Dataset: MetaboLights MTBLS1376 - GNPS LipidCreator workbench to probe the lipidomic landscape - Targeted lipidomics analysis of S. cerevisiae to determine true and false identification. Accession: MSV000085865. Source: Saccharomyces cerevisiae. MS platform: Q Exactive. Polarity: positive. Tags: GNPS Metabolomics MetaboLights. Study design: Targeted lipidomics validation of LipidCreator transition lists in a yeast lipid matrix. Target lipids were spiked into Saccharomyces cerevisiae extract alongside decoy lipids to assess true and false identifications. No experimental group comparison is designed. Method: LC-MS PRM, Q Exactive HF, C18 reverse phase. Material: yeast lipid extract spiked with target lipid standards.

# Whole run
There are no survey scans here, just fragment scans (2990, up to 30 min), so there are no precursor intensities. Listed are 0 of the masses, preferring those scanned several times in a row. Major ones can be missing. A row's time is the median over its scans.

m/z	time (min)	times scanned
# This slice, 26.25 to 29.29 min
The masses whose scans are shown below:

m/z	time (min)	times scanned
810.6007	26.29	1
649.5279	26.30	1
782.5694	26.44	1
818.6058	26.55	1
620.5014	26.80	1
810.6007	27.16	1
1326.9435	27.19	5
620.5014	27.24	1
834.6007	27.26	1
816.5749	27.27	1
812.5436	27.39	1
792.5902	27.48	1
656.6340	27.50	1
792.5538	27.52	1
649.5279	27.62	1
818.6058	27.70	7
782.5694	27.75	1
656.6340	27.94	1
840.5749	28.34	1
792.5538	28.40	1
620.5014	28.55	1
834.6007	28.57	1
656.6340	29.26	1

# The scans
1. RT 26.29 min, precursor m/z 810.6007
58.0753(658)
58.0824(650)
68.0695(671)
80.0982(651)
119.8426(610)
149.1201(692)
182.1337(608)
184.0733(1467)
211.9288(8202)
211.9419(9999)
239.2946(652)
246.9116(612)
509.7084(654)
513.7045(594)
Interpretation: Ion formula C46H85NO8P+; adduct and structure open. This scan alone may not settle the call. Some main peaks are unassigned, so the spectrum may be mixed.

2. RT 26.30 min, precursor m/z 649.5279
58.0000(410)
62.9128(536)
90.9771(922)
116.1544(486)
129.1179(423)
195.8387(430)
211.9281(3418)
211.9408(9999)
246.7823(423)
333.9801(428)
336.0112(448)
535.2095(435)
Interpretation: Reads as inorganic or metal-containing ion.

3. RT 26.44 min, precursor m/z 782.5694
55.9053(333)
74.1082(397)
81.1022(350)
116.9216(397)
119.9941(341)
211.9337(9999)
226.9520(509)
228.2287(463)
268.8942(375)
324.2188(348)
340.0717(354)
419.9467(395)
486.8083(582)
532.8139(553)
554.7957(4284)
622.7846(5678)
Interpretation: Tentative composition C44H81NO8P+. Some main peaks are unassigned, so the spectrum may be mixed.

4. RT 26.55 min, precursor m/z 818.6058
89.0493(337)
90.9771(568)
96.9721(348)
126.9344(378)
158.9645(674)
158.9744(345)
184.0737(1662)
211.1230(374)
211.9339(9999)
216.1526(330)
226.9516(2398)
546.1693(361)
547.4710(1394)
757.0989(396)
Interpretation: Tentative composition C48H85NO7P+. Some main peaks are unassigned, so the spectrum may be mixed.

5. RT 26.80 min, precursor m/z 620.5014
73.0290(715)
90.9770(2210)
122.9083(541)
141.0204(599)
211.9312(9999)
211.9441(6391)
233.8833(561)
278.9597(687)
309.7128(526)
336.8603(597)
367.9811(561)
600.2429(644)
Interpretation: Reads as inorganic or metal-containing ion.

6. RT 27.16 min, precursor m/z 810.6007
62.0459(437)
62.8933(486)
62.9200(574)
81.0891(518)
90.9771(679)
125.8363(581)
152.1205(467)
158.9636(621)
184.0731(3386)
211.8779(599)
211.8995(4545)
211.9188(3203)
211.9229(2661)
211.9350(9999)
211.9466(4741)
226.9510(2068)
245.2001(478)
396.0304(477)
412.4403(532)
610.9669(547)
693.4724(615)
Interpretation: Ion formula C46H85NO8P+; adduct and structure open. This scan alone may not settle the call. Some main peaks are unassigned, so the spectrum may be mixed.

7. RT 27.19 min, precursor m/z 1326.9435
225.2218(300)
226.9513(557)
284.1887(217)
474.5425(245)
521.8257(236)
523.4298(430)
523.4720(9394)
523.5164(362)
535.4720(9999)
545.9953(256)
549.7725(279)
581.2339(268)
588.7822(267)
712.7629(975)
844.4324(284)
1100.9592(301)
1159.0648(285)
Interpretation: Tentative composition C70H138NO17P2+. Some main peaks are unassigned, so the spectrum may be mixed.

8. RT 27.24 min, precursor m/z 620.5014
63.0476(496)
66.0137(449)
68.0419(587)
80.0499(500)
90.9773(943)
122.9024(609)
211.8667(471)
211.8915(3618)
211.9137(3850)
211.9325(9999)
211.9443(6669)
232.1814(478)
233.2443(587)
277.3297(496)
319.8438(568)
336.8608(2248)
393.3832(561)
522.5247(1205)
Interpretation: Tentative composition C34H71NO6P+. Some main peaks are unassigned, so the spectrum may be mixed.

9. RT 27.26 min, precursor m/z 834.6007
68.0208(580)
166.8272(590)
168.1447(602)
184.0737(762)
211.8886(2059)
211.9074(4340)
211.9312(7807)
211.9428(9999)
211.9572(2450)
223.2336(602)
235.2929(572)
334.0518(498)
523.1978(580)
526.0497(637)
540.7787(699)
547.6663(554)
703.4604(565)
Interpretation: Tentative composition C48H85NO8P+. Some main peaks are unassigned, so the spectrum may be mixed.

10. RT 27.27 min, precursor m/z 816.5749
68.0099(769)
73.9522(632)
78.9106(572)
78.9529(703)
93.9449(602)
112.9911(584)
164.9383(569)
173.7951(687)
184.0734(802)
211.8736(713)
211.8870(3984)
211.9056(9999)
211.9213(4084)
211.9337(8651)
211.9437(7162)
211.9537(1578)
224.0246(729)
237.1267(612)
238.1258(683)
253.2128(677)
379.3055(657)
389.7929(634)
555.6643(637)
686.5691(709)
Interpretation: Tentative composition C44H83NO10P+. The call may need more than this one scan. Some main peaks are unassigned, so the spectrum may be mixed.

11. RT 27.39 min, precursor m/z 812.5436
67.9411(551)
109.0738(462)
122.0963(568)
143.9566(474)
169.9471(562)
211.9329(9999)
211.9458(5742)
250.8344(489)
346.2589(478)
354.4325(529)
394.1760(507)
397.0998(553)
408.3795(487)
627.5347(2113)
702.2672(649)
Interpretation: Tentative composition C44H79NO10P+. Some main peaks are unassigned, so the spectrum may be mixed.

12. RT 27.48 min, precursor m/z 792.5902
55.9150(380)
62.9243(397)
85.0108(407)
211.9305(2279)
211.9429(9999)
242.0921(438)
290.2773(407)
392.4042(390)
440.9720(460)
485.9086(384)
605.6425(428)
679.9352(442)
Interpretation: Tentative composition C46H83NO7P+. Some main peaks are unassigned, so the spectrum may be mixed.

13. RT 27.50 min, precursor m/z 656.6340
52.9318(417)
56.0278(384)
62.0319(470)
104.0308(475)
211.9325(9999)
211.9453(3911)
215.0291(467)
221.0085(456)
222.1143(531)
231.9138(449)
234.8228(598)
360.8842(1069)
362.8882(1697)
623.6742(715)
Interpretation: Reads as inorganic or metal-containing ion.

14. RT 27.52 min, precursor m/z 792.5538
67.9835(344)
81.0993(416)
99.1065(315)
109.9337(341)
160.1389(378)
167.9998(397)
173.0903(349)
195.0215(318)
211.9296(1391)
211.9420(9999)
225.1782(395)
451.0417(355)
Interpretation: Tentative composition C45H79NO8P+. Some main peaks are unassigned, so the spectrum may be mixed.

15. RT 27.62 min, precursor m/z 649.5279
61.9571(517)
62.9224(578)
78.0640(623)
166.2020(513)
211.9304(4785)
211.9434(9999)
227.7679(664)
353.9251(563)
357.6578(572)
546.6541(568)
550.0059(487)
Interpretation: Reads as inorganic or metal-containing ion.

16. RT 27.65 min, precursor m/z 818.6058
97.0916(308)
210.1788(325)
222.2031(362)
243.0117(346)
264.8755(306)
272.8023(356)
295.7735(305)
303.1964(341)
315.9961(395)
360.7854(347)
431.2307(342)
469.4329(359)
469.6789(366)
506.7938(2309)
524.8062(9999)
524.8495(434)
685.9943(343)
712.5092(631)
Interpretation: Tentative composition C48H85NO7P+. This scan alone may not settle the call. Some main peaks are unassigned, so the spectrum may be mixed.

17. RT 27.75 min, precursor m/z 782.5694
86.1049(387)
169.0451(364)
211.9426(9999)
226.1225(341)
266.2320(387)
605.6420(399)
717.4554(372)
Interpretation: Tentative composition C44H81NO8P+. Some main peaks are unassigned, so the spectrum may be mixed.

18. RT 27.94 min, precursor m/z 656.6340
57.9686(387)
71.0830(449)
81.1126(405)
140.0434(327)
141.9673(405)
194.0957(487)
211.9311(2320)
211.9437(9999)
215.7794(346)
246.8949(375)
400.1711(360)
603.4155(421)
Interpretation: Reads as inorganic or metal-containing ion.

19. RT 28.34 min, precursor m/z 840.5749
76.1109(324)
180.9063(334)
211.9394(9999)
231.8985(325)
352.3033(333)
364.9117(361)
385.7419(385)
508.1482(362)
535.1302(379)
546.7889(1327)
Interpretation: Tentative composition C46H83NO10P+. Some main peaks are unassigned, so the spectrum may be mixed.

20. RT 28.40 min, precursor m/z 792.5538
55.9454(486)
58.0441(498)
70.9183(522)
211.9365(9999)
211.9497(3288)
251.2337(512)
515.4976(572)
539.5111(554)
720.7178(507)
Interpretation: Tentative composition C45H79NO8P+. Some main peaks are unassigned, so the spectrum may be mixed.

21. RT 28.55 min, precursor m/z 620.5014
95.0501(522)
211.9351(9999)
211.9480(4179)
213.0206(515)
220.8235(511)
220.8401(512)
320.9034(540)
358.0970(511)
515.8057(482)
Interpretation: Reads as inorganic or metal-containing ion.

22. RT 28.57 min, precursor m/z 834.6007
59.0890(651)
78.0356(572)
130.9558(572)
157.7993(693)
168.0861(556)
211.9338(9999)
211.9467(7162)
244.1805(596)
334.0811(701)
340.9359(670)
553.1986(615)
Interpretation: Tentative composition C48H85NO8P+. Some main peaks are unassigned, so the spectrum may be mixed.

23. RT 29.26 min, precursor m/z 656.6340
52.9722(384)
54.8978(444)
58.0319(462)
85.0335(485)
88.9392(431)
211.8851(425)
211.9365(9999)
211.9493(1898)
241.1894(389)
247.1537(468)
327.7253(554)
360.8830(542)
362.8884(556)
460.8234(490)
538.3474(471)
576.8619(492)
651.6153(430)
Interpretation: Reads as inorganic or metal-containing ion.

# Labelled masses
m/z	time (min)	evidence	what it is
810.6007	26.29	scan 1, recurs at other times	probably C46H85NO8P+ (the spectrum may be mixed) (perhaps background, or a peak's tail)
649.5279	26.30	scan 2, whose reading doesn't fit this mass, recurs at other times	unlabelled (perhaps background, or a peak's tail)
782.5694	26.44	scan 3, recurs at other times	tentatively C44H81NO8P+ (the spectrum may be mixed) (perhaps background, or a peak's tail)
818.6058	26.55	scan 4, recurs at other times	tentatively C48H85NO7P+ (the spectrum may be mixed) (perhaps background, or a peak's tail)
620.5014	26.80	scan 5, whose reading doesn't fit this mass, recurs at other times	unlabelled (perhaps background, or a peak's tail)
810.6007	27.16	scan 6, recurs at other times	probably C46H85NO8P+ (the spectrum may be mixed) (perhaps background, or a peak's tail)
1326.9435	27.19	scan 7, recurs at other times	tentatively C70H138NO17P2+ (the spectrum may be mixed) (perhaps background, or a peak's tail)
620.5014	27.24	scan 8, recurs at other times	tentatively C34H71NO6P+ (the spectrum may be mixed) (perhaps background, or a peak's tail)
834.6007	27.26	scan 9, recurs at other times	tentatively C48H85NO8P+ (the spectrum may be mixed) (perhaps background, or a peak's tail)
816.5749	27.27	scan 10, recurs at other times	tentatively C44H83NO10P+ (the spectrum may be mixed) (perhaps background, or a peak's tail)
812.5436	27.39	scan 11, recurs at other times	tentatively C44H79NO10P+ (the spectrum may be mixed) (perhaps background, or a peak's tail)
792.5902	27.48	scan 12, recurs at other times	tentatively C46H83NO7P+ (the spectrum may be mixed) (perhaps background, or a peak's tail)
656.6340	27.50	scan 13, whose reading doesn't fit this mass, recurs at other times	unlabelled (perhaps background, or a peak's tail)
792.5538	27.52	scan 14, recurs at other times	tentatively C45H79NO8P+ (the spectrum may be mixed) (perhaps background, or a peak's tail)
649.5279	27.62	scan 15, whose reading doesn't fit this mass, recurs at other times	unlabelled (perhaps background, or a peak's tail)
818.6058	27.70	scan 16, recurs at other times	tentatively C48H85NO7P+ (the spectrum may be mixed) (perhaps background, or a peak's tail)
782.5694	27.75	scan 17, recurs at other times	tentatively C44H81NO8P+ (the spectrum may be mixed) (perhaps background, or a peak's tail)
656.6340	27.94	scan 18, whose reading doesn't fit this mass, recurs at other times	unlabelled (perhaps background, or a peak's tail)
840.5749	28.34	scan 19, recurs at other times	tentatively C46H83NO10P+ (the spectrum may be mixed) (perhaps background, or a peak's tail)
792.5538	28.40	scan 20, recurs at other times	tentatively C45H79NO8P+ (the spectrum may be mixed) (perhaps background, or a peak's tail)
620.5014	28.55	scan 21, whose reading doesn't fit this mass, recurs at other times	unlabelled (perhaps background, or a peak's tail)
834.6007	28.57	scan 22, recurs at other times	tentatively C48H85NO8P+ (the spectrum may be mixed) (perhaps background, or a peak's tail)
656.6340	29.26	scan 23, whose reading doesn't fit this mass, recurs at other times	unlabelled (perhaps background, or a peak's tail)